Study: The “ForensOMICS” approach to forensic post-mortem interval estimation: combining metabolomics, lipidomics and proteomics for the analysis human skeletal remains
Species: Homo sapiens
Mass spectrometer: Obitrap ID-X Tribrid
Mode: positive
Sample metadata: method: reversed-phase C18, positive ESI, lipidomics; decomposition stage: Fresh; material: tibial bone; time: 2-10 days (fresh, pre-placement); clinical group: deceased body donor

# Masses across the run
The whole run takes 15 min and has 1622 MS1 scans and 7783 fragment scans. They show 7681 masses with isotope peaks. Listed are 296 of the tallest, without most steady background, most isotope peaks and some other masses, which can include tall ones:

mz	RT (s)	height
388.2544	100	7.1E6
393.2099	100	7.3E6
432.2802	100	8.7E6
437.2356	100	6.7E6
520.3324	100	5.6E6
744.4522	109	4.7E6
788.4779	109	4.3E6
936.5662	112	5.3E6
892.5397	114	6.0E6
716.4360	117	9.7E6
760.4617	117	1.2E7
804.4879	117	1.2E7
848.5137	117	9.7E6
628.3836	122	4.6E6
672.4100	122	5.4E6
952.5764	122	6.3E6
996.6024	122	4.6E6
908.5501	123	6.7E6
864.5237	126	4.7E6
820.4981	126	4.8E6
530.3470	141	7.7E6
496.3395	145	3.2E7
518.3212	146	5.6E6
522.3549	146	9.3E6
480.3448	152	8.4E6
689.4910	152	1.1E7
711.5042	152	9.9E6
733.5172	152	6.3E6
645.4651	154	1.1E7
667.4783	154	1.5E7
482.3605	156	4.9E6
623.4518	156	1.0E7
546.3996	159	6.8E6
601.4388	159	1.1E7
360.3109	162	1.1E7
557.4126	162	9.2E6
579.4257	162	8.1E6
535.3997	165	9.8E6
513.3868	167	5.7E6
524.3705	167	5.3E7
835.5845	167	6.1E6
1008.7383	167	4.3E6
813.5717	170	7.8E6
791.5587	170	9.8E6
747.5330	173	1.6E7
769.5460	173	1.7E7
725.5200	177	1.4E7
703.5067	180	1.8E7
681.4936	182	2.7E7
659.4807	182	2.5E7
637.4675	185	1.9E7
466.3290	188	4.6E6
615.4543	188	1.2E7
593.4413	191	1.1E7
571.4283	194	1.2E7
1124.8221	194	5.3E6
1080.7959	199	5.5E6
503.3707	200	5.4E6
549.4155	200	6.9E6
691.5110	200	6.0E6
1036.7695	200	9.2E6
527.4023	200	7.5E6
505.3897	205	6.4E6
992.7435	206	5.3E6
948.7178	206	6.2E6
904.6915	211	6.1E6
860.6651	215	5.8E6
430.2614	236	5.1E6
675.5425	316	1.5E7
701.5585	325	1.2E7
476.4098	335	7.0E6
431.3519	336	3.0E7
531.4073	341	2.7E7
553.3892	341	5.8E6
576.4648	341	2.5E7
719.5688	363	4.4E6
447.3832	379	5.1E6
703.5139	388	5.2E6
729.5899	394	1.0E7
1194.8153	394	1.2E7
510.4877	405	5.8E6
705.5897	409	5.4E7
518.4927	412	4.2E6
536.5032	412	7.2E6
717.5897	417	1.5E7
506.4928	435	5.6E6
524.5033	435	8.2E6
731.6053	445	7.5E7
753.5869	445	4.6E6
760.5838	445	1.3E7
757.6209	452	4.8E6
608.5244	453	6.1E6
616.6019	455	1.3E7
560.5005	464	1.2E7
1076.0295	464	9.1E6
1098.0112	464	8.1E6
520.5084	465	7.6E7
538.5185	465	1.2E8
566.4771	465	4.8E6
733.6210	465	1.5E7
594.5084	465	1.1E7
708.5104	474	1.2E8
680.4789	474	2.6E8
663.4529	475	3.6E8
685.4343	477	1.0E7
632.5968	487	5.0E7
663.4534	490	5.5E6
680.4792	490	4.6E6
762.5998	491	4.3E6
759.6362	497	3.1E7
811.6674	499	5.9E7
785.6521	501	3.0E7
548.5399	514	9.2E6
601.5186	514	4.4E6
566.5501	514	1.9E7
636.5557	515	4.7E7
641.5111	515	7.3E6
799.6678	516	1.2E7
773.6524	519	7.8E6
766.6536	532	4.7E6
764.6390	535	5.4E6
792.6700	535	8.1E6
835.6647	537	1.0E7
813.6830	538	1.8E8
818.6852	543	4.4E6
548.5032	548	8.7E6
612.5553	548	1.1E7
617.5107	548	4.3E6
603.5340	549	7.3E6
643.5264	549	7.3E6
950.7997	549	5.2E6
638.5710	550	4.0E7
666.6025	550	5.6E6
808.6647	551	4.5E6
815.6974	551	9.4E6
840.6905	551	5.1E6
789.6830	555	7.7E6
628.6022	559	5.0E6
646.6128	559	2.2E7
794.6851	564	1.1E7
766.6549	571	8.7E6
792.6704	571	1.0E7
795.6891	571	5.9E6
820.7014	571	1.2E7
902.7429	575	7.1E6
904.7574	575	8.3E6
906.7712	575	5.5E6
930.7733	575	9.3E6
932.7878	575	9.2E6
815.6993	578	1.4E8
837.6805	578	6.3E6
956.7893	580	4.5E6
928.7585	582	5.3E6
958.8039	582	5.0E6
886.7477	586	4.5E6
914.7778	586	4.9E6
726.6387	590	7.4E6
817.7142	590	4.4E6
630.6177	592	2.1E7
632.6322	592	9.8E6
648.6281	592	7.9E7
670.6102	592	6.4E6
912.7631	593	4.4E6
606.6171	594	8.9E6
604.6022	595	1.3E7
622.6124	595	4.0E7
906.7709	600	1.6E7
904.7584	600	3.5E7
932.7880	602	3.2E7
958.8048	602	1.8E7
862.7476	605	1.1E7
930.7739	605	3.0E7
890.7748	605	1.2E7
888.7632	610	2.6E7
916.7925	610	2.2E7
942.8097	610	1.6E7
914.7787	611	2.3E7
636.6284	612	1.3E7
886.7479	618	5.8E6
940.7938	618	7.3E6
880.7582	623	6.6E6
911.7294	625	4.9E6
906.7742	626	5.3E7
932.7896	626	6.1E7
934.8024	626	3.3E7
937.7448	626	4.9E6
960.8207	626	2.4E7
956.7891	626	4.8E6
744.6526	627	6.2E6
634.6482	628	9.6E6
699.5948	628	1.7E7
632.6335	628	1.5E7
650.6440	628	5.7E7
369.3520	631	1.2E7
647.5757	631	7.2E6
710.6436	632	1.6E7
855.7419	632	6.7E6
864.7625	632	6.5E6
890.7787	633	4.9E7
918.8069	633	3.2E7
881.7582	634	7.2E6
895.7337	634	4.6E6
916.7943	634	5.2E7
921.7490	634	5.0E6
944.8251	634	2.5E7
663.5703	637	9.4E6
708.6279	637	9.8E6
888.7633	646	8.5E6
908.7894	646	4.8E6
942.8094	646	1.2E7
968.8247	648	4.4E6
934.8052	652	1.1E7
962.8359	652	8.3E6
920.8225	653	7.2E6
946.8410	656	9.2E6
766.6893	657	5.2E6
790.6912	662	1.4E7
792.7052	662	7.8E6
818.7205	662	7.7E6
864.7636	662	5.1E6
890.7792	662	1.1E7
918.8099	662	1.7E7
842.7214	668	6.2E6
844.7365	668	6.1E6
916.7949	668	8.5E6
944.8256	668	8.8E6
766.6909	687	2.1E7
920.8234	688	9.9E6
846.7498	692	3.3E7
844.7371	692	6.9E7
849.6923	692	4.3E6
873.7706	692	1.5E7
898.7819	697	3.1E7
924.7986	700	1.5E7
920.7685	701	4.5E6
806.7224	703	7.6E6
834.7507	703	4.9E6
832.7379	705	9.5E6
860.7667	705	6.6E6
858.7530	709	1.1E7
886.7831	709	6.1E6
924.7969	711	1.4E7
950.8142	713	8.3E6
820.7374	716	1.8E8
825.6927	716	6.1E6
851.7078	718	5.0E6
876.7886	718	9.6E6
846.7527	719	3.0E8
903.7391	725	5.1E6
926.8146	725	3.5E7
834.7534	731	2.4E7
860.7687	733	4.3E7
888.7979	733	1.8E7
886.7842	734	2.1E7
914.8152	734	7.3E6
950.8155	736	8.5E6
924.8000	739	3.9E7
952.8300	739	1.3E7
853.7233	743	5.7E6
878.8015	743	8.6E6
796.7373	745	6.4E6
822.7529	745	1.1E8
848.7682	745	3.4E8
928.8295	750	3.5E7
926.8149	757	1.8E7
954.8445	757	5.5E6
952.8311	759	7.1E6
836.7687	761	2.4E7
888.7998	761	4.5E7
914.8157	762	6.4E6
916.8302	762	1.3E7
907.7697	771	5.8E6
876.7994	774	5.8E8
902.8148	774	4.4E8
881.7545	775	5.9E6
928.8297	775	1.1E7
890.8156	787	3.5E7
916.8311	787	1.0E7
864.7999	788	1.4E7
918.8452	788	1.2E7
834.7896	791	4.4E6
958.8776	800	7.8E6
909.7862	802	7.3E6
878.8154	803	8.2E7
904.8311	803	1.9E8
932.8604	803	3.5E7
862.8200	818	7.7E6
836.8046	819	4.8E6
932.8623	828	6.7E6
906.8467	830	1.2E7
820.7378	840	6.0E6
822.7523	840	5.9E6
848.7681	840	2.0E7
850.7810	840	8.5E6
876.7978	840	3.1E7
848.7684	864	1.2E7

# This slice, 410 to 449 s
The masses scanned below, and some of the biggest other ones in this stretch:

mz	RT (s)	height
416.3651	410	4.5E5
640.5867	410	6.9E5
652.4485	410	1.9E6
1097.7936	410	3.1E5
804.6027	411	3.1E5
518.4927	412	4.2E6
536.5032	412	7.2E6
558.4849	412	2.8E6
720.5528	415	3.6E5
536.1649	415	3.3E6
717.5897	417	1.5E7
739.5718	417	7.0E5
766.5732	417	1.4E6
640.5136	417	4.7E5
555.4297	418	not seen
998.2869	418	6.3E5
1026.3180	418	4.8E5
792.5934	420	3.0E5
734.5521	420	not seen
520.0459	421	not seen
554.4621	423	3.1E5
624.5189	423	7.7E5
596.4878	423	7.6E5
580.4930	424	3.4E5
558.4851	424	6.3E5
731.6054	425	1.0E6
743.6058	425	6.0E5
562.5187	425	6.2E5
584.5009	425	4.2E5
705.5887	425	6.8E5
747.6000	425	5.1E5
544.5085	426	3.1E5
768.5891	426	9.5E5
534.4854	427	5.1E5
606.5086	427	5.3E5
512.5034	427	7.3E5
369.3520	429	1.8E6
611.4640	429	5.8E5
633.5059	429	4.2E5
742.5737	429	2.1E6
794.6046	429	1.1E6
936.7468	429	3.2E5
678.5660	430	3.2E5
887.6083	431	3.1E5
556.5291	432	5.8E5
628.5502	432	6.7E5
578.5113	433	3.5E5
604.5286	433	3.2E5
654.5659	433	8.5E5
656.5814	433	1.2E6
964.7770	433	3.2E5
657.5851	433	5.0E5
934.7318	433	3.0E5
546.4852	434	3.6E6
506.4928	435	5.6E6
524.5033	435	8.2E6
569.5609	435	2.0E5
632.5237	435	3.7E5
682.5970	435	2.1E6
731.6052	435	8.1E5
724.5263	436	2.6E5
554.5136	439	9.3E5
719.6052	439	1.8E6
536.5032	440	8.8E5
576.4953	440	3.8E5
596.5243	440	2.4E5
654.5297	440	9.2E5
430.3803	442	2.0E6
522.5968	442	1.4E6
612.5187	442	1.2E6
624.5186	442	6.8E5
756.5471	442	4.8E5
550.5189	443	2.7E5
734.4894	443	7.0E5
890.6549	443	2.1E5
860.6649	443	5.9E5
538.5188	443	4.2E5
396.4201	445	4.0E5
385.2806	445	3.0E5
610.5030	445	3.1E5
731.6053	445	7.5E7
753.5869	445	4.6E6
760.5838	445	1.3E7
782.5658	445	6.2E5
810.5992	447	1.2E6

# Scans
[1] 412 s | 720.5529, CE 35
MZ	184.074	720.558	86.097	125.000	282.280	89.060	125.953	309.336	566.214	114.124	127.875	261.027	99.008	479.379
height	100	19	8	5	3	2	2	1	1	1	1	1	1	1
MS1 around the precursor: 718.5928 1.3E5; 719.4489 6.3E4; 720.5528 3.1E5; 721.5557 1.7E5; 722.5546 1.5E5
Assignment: [M+H]+ of PC 31:0, C39H78NO8P (rule-based lipid annotation). Sum composition; the individual chains are not resolved.
Annotated peaks:
- m/z 720.558 C39H79NO8P+ (precursor)
- m/z 125.000 C2H6O4P+
- m/z 86.097 C5H12N+

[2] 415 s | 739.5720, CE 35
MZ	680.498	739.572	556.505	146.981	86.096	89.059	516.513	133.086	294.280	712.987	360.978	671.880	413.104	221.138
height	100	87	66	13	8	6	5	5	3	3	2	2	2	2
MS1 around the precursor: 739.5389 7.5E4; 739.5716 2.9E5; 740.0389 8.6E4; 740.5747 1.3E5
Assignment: C40H81N2NaO6P+; most likely C40H81N2O6P as [M+Na]+. No structure assigned. Confidence 0.97.
Annotated peaks:
- m/z 739.572 C40H81N2NaO6P+ (precursor)
- m/z 680.498 C37H72NNaO6P+ (loss of C3H9N)
- m/z 516.513 C35H66NO+
- m/z 146.981 C2H5NaO4P+
- m/z 86.096 C5H12N+

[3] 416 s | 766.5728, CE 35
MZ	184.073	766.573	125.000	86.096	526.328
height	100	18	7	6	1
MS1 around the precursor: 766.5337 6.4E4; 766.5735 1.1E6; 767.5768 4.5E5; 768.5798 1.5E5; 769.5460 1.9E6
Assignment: The ion is C44H81NO7P+. Confidence 1.00. Likely class: Glycerophospholipids.
Annotated peaks:
- m/z 766.573 C44H81NO7P+ (precursor)
- m/z 184.073 C5H15NO4P+
- m/z 125.000 C2H6O4P+
- m/z 86.096 C5H12N+

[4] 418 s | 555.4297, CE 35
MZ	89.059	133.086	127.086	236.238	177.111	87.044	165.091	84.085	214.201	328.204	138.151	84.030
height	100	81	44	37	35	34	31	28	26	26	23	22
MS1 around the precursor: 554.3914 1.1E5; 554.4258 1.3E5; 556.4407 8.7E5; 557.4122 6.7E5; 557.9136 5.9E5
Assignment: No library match. No confident formula. Small ions: 165.091 C10H13O2+, 127.086 C6H11N2O+, 89.059 C4H9O2+, 87.044 C4H7O2+. Possible markers: 89.059 (polyethylene glycol unit).

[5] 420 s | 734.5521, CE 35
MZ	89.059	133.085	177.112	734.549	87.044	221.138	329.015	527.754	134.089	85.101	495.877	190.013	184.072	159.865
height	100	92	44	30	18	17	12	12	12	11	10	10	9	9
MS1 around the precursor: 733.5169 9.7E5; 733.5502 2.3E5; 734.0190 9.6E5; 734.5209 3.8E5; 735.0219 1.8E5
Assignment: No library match. No confident formula. Small ions: 89.059 C4H9O2+, 87.044 C4H7O2+, 85.101 C6H13+. Possible markers: 89.059 (polyethylene glycol unit).

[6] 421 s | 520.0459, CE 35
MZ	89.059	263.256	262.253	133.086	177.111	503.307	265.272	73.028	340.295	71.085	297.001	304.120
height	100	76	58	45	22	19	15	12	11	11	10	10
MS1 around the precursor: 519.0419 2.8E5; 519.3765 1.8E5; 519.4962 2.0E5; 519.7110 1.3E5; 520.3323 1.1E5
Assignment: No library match. No confident formula. Small ions: 89.059 C4H9O2+, 73.028 C3H5O2+, 71.085 C5H11+. Possible markers: 89.059 (polyethylene glycol unit).

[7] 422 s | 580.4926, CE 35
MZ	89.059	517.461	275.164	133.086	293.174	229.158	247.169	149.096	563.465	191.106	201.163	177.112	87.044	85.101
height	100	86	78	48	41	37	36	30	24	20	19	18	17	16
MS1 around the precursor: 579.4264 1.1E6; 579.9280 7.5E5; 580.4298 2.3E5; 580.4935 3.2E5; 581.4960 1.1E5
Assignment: C35H66NO5+; most likely C35H62O5 as [M+NH4]+. No structure assigned. Confidence 0.95.
Annotated peaks:
- m/z 563.465 C35H63O5+ (loss of NH3)
- m/z 517.461 C34H61O3+ (loss of CH5NO2)
- m/z 293.174 C17H25O4+
- m/z 275.164 C17H23O3+
- m/z 247.169 C16H23O2+
- m/z 229.158 C16H21O+
- m/z 201.163 C15H21+
- m/z 191.106 C12H15O2+
- m/z 149.096 C10H13O+
- m/z 87.044 C4H7O2+
- m/z 85.101 C6H13+

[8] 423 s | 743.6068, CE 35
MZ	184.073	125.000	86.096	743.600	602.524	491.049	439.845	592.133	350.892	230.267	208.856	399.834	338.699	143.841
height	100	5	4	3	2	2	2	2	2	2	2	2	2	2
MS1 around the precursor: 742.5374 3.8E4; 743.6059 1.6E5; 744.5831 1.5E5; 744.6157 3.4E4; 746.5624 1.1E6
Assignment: Lipid: SM 37:2;O2 (C42H83N2O6P, [M+H]+).
Annotated peaks:
- m/z 743.600 C42H84N2O6P+ (precursor)
- m/z 184.073 C5H15NO4P+
- m/z 125.000 C2H6O4P+
- m/z 86.096 C5H12N+

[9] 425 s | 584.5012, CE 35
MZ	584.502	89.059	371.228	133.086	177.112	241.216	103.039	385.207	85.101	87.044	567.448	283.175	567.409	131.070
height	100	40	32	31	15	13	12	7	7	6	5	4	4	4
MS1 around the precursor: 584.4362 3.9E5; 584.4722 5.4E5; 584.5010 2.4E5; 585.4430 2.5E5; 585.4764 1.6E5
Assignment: Probably Cer 36:3;O2, C36H67NO3, as [M+Na]+. Another ion of the same compound would help confirm this. Confidence 0.75. The spectrum may be mixed.
Annotated peaks:
- m/z 584.502 C36H67NNaO3+ (precursor)
- m/z 241.216 C15H29O2+
- m/z 131.070 C6H11O3+
- m/z 103.039 C4H7O3+
- m/z 87.044 C4H7O2+
- m/z 85.101 C6H13+

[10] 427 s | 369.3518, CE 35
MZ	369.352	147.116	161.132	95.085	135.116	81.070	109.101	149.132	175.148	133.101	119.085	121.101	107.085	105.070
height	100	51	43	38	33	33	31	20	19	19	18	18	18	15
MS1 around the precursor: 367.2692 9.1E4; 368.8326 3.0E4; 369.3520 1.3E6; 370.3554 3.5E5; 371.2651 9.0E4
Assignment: The ion is C27H45+. Confidence 1.00.
Annotated peaks:
- m/z 369.352 C27H45+ (precursor)
- m/z 175.148 C13H19+
- m/z 161.132 C12H17+
- m/z 149.132 C11H17+
- m/z 147.116 C11H15+
- m/z 135.116 C10H15+
- m/z 121.101 C9H13+
- m/z 119.085 C9H11+
- m/z 109.101 C8H13+
- m/z 107.085 C8H11+
- m/z 105.070 C8H9+
- m/z 95.085 C7H11+
- m/z 81.070 C6H9+

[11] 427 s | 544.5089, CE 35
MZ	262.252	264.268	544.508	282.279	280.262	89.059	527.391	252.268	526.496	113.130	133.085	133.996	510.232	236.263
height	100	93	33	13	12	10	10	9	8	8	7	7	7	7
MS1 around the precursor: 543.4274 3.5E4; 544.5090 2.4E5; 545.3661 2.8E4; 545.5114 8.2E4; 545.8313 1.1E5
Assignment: The ion is C36H66NO2+. Confidence 1.00.
Annotated peaks:
- m/z 544.508 C36H66NO2+ (precursor)
- m/z 526.496 C36H64NO+ (loss of H2O)
- m/z 282.279 C18H36NO+
- m/z 280.262 C18H34NO+
- m/z 264.268 C18H34N+
- m/z 262.252 C18H32N+
- m/z 252.268 C17H34N+

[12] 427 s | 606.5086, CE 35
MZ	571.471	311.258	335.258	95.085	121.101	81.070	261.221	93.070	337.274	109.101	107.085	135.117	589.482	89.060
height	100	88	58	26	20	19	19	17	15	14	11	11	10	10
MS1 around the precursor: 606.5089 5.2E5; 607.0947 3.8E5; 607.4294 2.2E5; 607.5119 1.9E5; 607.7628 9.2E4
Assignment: [M+NH4]+ of DG 16:1_18:3, C37H64O5 (rule-based lipid annotation). Chain lengths come from the fragments; sn-positions and double-bond positions are open.
Annotated peaks:
- m/z 589.482 C37H65O5+ (loss of NH3)
- m/z 571.471 C37H63O4+ (loss of H2O + NH3)
- m/z 337.274 C21H37O3+
- m/z 335.258 C21H35O3+
- m/z 311.258 C19H35O3+
- m/z 261.221 C18H29O+
- m/z 135.117 C10H15+
- m/z 121.101 C9H13+
- m/z 109.101 C8H13+
- m/z 107.085 C8H11+
- m/z 95.085 C7H11+
- m/z 93.070 C7H9+
- m/z 81.070 C6H9+

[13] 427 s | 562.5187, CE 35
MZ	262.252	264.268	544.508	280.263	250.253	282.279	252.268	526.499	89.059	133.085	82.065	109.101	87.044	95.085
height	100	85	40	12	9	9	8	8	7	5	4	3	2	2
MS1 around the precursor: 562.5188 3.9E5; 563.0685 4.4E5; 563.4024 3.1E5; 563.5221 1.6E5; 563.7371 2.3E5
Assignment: Appears at about the same time as scan 9, and together they fit one molecule, C36H67NO3, as [M+Na]+ there and [M+H]+ here. So this ion is probably C36H68NO3+.
Annotated peaks:
- m/z 544.508 C36H66NO2+ (loss of H2O)
- m/z 282.279 C18H36NO+
- m/z 280.263 C18H34NO+
- m/z 264.268 C18H34N+
- m/z 262.252 C18H32N+
- m/z 252.268 C17H34N+
- m/z 250.253 C17H32N+
- m/z 82.065 C5H8N+

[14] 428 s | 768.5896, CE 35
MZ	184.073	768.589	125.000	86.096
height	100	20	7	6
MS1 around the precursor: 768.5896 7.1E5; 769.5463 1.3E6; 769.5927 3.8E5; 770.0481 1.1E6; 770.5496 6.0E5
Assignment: The ion is C44H83NO7P+. Confidence 0.96.
Annotated peaks:
- m/z 768.589 C44H83NO7P+ (precursor)
- m/z 184.073 C5H15NO4P+
- m/z 125.000 C2H6O4P+
- m/z 86.096 C5H12N+

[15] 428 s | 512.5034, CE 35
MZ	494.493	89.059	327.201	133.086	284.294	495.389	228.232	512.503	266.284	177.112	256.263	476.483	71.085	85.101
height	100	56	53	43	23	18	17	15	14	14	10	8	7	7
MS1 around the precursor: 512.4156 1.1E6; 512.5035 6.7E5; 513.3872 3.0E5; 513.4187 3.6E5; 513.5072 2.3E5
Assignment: C32H66NO3+; most likely C32H65NO3 as [M+H]+. No structure assigned. Confidence 0.99.
Annotated peaks:
- m/z 512.503 C32H66NO3+ (precursor)
- m/z 494.493 C32H64NO2+ (loss of H2O)
- m/z 476.483 C32H62NO+ (loss of 2 H2O)
- m/z 284.294 C18H38NO+
- m/z 266.284 C18H36N+
- m/z 256.263 C16H34NO+
- m/z 228.232 C14H30NO+
- m/z 85.101 C6H13+
- m/z 71.085 C5H11+

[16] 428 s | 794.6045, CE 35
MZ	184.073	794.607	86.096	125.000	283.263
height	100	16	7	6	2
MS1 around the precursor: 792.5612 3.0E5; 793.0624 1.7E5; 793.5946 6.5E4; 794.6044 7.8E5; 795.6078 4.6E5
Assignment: C46H85NO7P+; most likely C46H84NO7P as [M+H]+. No structure assigned. Confidence 0.96.
Annotated peaks:
- m/z 794.607 C46H85NO7P+ (precursor)
- m/z 184.073 C5H15NO4P+
- m/z 125.000 C2H6O4P+
- m/z 86.096 C5H12N+

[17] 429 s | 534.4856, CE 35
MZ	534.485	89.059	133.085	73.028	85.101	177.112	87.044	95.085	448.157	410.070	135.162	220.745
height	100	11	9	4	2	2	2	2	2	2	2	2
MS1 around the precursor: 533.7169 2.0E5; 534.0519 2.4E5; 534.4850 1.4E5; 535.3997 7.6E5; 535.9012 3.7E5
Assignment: Elutes with scan 15, and the two masses fit one molecule, C32H65NO3, as [M+H]+ there and [M+Na]+ here. Probably Cer 32:0;O2, C32H65NO3, as [M+Na]+. Another ion of the same compound would help confirm this. Confidence 0.85. The spectrum may be mixed.
Annotated peaks:
- m/z 534.485 C32H65NNaO3+ (precursor)
- m/z 95.085 C7H11+
- m/z 87.044 C4H7O2+
- m/z 85.101 C6H13+
- m/z 73.028 C3H5O2+

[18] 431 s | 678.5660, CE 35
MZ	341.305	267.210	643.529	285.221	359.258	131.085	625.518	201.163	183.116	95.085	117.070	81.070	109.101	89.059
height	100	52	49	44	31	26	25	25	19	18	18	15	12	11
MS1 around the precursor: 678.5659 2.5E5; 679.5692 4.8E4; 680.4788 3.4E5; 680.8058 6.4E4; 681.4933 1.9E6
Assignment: Tentative composition C41H76NO6+.
Annotated peaks:
- m/z 643.529 C41H71O5+ (loss of H2O + NH3)
- m/z 625.518 C41H69O4+ (loss of 2 H2O + NH3)
- m/z 359.258 C23H35O3+
- m/z 341.305 C21H41O3+
- m/z 285.221 C20H29O+
- m/z 267.210 C20H27+
- m/z 201.163 C15H21+
- m/z 183.116 C14H15+
- m/z 131.085 C10H11+
- m/z 117.070 C9H9+
- m/z 109.101 C8H13+
- m/z 95.085 C7H11+
- m/z 81.070 C6H9+

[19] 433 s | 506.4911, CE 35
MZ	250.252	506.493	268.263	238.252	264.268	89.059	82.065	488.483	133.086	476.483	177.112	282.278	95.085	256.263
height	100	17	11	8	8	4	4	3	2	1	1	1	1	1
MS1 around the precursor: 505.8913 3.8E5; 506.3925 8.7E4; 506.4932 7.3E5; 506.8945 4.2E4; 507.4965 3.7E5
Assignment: The ion is C33H64NO2+. Confidence 1.00.
Annotated peaks:
- m/z 506.493 C33H64NO2+ (precursor)
- m/z 268.263 C17H34NO+
- m/z 264.268 C18H34N+
- m/z 250.252 C17H32N+
- m/z 238.252 C16H32N+

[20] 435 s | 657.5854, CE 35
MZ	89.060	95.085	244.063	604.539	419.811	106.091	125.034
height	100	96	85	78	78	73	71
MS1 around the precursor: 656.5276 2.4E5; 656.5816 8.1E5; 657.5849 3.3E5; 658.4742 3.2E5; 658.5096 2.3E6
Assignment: Tentative composition C39H78NO6+. What was isolated is the M+1 isotope of that ion.

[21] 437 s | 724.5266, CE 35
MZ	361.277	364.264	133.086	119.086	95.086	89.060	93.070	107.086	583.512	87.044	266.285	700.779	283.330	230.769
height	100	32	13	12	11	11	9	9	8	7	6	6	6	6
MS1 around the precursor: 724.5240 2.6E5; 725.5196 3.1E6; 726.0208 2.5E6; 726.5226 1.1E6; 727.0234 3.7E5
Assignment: [M+H]+ of PE O-36:5, C41H74NO7P. Confidence 1.00.
Annotated peaks:
- m/z 361.277 C26H35N+•
- m/z 119.086 C9H11+
- m/z 107.086 C8H11+
- m/z 95.086 C7H11+
- m/z 93.070 C7H9+
- m/z 87.044 C4H7O2+

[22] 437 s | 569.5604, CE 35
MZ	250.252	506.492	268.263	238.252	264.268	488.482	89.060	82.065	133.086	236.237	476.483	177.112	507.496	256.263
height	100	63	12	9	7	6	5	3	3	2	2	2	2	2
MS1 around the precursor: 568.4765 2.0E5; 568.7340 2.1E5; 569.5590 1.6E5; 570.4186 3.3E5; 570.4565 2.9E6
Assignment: C35H73N2O3+; most likely C35H69NO3 as [M+NH4]+. No structure assigned. Confidence 0.92.
Annotated peaks:
- m/z 506.492 C33H64NO2+
- m/z 488.482 C33H62NO+
- m/z 268.263 C17H34NO+
- m/z 264.268 C18H34N+
- m/z 250.252 C17H32N+
- m/z 238.252 C16H32N+

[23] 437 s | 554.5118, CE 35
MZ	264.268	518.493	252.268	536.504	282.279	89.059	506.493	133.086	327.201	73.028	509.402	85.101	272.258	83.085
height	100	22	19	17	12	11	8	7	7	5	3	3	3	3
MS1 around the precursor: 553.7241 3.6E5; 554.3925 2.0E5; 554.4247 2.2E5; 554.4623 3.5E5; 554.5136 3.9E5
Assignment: C34H68NO4+; most likely C34H67NO4 as [M+H]+. No structure assigned. Confidence 0.95.
Annotated peaks:
- m/z 536.504 C34H66NO3+ (loss of H2O)
- m/z 518.493 C34H64NO2+ (loss of 2 H2O)
- m/z 506.493 C33H64NO2+ (loss of CH4O2)
- m/z 282.279 C18H36NO+
- m/z 264.268 C18H34N+
- m/z 252.268 C17H34N+
- m/z 73.028 C3H5O2+

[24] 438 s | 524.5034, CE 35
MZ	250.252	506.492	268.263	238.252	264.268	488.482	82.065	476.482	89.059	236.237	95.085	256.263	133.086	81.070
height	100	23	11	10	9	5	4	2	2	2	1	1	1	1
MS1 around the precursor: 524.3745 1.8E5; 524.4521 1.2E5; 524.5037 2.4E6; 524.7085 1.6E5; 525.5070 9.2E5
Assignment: C33H66NO3+; most likely C33H65NO3 as [M+H]+. No structure assigned. Confidence 0.96.
Annotated peaks:
- m/z 506.492 C33H64NO2+ (loss of H2O)
- m/z 488.482 C33H62NO+ (loss of 2 H2O)
- m/z 268.263 C17H34NO+
- m/z 264.268 C18H34N+
- m/z 250.252 C17H32N+
- m/z 238.252 C16H32N+

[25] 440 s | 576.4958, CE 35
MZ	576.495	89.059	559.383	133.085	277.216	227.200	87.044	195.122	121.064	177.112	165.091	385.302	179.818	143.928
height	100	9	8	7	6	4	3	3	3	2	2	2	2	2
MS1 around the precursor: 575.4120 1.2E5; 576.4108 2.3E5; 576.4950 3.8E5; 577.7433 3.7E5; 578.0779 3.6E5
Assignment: Appears at about the same time as scan 23, and together they fit one molecule, C34H67NO4, as [M+H]+ there and [M+Na]+ here. Probably Cer 34:1;O3, C34H67NO4, as [M+Na]+. Another ion of the same compound would help confirm this. Confidence 0.88.
Annotated peaks:
- m/z 576.495 C34H67NNaO4+ (precursor)
- m/z 277.216 C18H29O2+
- m/z 227.200 C14H27O2+
- m/z 165.091 C10H13O2+
- m/z 121.064 C8H9O+
- m/z 87.044 C4H7O2+

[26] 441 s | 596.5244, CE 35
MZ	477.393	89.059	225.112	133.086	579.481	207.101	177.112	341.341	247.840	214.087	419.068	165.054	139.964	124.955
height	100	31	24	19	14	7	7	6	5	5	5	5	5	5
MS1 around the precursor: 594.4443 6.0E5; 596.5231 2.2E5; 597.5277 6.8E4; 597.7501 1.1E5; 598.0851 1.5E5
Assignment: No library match. No confident formula. Small ions: 89.059 C4H9O2+. Possible markers: 89.059 (polyethylene glycol unit).

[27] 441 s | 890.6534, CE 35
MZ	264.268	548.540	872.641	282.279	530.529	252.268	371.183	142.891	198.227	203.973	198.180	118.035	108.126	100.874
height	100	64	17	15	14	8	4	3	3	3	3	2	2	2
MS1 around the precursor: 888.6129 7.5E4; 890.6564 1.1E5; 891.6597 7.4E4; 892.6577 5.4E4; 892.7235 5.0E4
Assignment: C48H92NO13+; most likely C48H91NO13 as [M+H]+. No structure assigned. Confidence 0.95.
Annotated peaks:
- m/z 872.641 C48H90NO12+ (loss of H2O)
- m/z 548.540 C36H70NO2+
- m/z 530.529 C36H68NO+
- m/z 282.279 C18H36NO+
- m/z 264.268 C18H34N+
- m/z 252.268 C17H34N+

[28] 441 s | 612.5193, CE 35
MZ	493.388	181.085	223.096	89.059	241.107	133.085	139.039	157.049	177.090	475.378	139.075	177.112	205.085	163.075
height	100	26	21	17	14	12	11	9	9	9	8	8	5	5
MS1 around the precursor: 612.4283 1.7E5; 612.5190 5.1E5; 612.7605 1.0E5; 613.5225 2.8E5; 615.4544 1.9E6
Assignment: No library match. No confident formula. Small ions: 157.049 C7H9O4+, 139.039 C7H7O3+, 89.059 C4H9O2+. Possible markers: 89.059 (polyethylene glycol unit).

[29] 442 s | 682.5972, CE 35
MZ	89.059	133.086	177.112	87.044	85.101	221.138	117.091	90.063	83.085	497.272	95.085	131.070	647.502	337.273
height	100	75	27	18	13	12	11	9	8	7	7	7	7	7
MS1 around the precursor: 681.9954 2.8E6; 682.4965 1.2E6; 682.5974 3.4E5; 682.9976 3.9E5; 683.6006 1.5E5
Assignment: Tentative composition C41H80NO6+. Confidence 0.61. The spectrum may be mixed.
Annotated peaks:
- m/z 337.273 C21H37O3+
- m/z 131.070 C6H11O3+
- m/z 117.091 C6H13O2+
- m/z 95.085 C7H11+
- m/z 87.044 C4H7O2+
- m/z 85.101 C6H13+
- m/z 83.085 C6H11+

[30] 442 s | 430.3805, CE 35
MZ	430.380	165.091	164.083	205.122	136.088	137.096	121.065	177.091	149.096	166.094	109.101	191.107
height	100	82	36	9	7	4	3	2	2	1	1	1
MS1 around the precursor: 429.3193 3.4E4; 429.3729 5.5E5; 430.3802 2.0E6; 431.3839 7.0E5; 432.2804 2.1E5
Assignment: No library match. Formula candidates: C25H53NO2P+, score 0.22. Small ions: 165.091 C10H13O2+, 137.096 C9H13O+.

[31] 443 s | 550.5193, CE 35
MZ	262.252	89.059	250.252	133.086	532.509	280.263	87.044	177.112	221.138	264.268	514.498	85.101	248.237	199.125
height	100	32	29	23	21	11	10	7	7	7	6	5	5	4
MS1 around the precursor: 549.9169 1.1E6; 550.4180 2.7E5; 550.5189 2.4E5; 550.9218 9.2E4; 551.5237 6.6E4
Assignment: A weak lead: Cer 35:2;O2, C35H67NO3, [M+H]+. Confidence 0.60. The spectrum may be mixed.
Annotated peaks:
- m/z 532.509 C35H66NO2+ (loss of H2O)
- m/z 514.498 C35H64NO+ (loss of 2 H2O)
- m/z 280.263 C18H34NO+
- m/z 264.268 C18H34N+
- m/z 262.252 C18H32N+
- m/z 250.252 C17H32N+
- m/z 248.237 C17H30N+
- m/z 87.044 C4H7O2+
- m/z 85.101 C6H13+

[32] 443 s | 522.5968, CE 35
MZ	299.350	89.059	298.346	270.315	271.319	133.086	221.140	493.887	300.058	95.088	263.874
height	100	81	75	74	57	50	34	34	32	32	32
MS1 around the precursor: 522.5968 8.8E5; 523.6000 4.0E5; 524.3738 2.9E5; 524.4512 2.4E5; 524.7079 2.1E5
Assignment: Tentative composition C36H76N+. Much of the strong signal is not assigned to this ion.

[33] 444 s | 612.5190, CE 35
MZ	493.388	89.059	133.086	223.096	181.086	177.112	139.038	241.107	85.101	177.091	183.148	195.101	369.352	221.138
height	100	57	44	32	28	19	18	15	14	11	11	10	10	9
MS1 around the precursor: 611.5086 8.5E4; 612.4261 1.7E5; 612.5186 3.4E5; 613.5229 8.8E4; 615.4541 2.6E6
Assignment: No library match. No confident formula. Small ions: 139.038 C7H7O3+, 89.059 C4H9O2+, 85.101 C6H13+. Possible markers: 89.059 (polyethylene glycol unit).

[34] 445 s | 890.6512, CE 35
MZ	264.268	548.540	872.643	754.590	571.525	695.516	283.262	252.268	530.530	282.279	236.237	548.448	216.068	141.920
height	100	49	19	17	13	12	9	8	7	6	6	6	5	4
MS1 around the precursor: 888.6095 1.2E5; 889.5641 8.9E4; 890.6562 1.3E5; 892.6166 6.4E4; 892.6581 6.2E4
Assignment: C48H92NO13+; most likely C48H91NO13 as [M+H]+. No structure assigned. This scan alone may not settle the call. Confidence 0.91.
Annotated peaks:
- m/z 872.643 C48H90NO12+ (loss of H2O)
- m/z 754.590 C44H82O9+•
- m/z 548.540 C36H70NO2+
- m/z 530.530 C36H68NO+
- m/z 283.262 C18H35O2+
- m/z 282.279 C18H36NO+
- m/z 264.268 C18H34N+
- m/z 252.268 C17H34N+
- m/z 236.237 C16H30N+

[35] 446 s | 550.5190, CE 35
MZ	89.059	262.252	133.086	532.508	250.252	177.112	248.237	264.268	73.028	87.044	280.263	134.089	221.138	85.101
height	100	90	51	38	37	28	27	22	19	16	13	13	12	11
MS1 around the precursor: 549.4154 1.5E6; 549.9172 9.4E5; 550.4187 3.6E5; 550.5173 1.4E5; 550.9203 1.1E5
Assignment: A weak lead: Cer 35:2;O2, C35H67NO3, [M+H]+. Confidence 0.61. The spectrum may be mixed.
Annotated peaks:
- m/z 532.508 C35H66NO2+ (loss of H2O)
- m/z 280.263 C18H34NO+
- m/z 264.268 C18H34N+
- m/z 262.252 C18H32N+
- m/z 250.252 C17H32N+
- m/z 248.237 C17H30N+
- m/z 87.044 C4H7O2+
- m/z 85.101 C6H13+
- m/z 73.028 C3H5O2+

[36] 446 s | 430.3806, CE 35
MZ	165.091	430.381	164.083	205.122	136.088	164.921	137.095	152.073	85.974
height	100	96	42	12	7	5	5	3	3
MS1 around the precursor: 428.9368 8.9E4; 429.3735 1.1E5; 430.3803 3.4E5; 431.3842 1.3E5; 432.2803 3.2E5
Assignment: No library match. Formula candidates: C25H53NO2P+, score 0.12. Small ions: 165.091 C10H13O2+.

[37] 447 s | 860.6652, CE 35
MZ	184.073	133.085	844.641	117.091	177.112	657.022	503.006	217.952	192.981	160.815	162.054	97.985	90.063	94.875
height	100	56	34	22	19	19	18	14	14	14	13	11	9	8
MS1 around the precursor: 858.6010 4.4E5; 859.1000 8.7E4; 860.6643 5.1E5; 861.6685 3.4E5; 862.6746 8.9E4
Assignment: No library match. No confident formula. Small ions: 117.091 C6H13O2+.

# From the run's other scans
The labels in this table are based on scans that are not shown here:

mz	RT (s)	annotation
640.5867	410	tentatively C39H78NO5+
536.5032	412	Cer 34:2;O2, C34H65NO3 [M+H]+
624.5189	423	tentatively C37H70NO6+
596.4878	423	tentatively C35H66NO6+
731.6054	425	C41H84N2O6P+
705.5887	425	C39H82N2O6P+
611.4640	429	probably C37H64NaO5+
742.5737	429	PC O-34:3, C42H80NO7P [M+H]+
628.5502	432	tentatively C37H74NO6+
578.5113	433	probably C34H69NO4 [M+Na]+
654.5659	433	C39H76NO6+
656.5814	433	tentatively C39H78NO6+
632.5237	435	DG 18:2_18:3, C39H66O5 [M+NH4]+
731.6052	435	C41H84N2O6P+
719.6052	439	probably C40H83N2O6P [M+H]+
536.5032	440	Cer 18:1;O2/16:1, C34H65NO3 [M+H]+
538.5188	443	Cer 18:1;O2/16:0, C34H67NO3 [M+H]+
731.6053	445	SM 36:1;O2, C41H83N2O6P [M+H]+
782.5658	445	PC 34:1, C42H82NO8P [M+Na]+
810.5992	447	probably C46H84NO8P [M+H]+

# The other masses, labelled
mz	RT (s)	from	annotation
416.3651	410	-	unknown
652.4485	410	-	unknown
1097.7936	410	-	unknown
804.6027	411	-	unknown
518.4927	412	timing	probably [M+H-H2O]+ of the molecule that gives 536.5032 (Cer 34:2;O2)
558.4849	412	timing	probably [M+Na]+ of the molecule that gives 536.5032 (Cer 34:2;O2)
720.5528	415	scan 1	PC 31:0, C39H78NO8P [M+H]+
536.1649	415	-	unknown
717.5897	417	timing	probably [M+H]+ of the molecule that gives 739.5718 (C40H81N2O6P)
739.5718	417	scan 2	probably C40H81N2O6P [M+Na]+
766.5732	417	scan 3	C44H81NO7P+
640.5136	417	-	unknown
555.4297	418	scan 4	unknown
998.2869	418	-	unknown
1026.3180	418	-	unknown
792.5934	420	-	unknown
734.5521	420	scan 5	unknown
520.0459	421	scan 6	unknown
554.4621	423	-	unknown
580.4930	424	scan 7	probably C35H62O5 [M+NH4]+
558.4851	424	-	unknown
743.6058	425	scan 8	SM 37:2;O2, C42H83N2O6P [M+H]+
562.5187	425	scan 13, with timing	probably [M+H]+ of the molecule that gives 584.5009 (likely Cer 36:3;O2)
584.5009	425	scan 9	likely Cer 36:3;O2, C36H67NO3 [M+Na]+ (the spectrum may be mixed)
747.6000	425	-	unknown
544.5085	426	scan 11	C36H66NO2+
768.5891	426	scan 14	C44H83NO7P+
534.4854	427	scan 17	likely Cer 32:0;O2, C32H65NO3 [M+Na]+ (the spectrum may be mixed)
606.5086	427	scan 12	DG 16:1_18:3, C37H64O5 [M+NH4]+
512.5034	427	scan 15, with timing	probably [M+H]+ of the molecule that gives 534.4854 (likely Cer 32:0;O2)
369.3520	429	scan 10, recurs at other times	C27H45+ (perhaps background, or a peak's tail)
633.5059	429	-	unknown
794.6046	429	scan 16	probably C46H84NO7P [M+H]+
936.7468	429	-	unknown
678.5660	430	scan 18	tentatively C41H76NO6+
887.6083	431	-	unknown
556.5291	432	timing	probably [M+H]+ of the molecule that gives 578.5113 (C34H69NO4)
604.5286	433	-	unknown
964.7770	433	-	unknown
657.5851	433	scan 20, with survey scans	probably an isotope peak of 656.5814
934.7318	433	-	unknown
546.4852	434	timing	probably [M+Na]+ of the molecule that gives 524.5033 (C33H65NO3)
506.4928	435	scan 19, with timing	probably [M+H-H2O]+ of the molecule that gives 524.5033 (C33H65NO3)
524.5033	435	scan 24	probably C33H65NO3 [M+H]+
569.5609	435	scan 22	probably C35H69NO3 [M+NH4]+
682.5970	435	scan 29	tentatively C41H80NO6+ (the spectrum may be mixed)
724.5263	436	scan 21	PE O-36:5, C41H74NO7P [M+H]+
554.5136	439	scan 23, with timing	probably [M+H]+ of the molecule that gives 576.4953 (likely Cer 34:1;O3)
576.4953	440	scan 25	likely Cer 34:1;O3, C34H67NO4 [M+Na]+
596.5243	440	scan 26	unknown
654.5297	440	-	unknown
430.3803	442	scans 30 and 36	unknown
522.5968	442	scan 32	tentatively C36H76N+ (the spectrum may be mixed)
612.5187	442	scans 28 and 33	unknown
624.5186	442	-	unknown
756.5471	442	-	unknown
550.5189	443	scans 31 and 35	tentatively Cer 35:2;O2, C35H67NO3 [M+H]+ (the spectrum may be mixed)
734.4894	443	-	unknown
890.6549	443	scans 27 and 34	probably C48H91NO13 [M+H]+
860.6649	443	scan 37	unknown
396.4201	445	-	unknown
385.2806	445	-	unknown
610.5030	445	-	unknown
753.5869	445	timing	probably [M+Na]+ of the molecule that gives 731.6053 (SM 36:1;O2)
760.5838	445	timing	probably [M+H]+ of the molecule that gives 782.5658 (PC 34:1)

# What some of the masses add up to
- At 412 s, 3 masses probably come from one molecule, Cer 34:2;O2 (C34H65NO3): 536.5032 [M+H]+, 558.4849 [M+Na]+ and 518.4927 [M+H-H2O]+.
- At 417 s, 2 masses probably come from one molecule, C40H81N2O6P: 739.5718 [M+Na]+ and 717.5897 [M+H]+.
- At 425 s, 2 masses probably come from one molecule, likely Cer 36:3;O2 (C36H67NO3): 584.5009 [M+Na]+ and 562.5187 [M+H]+.
- At 427 s, 2 masses probably come from one molecule, likely Cer 32:0;O2 (C32H65NO3): 534.4854 [M+Na]+ and 512.5034 [M+H]+.
- At 433 s, 2 masses probably come from one molecule, C34H69NO4: 578.5113 [M+Na]+ and 556.5291 [M+H]+.
- At 435 s, 3 masses probably come from one molecule, C33H65NO3: 524.5033 [M+H]+, 546.4852 [M+Na]+ and 506.4928 [M+H-H2O]+.
- At 440 s, 2 masses probably come from one molecule, likely Cer 34:1;O3 (C34H67NO4): 576.4953 [M+Na]+ and 554.5136 [M+H]+.
- At 445 s, 2 masses probably come from one molecule, SM 36:1;O2 (C41H83N2O6P): 731.6053 [M+H]+ and 753.5869 [M+Na]+.
- At 445 s, 2 masses probably come from one molecule, PC 34:1 (C42H82NO8P): 782.5658 [M+Na]+ and 760.5838 [M+H]+.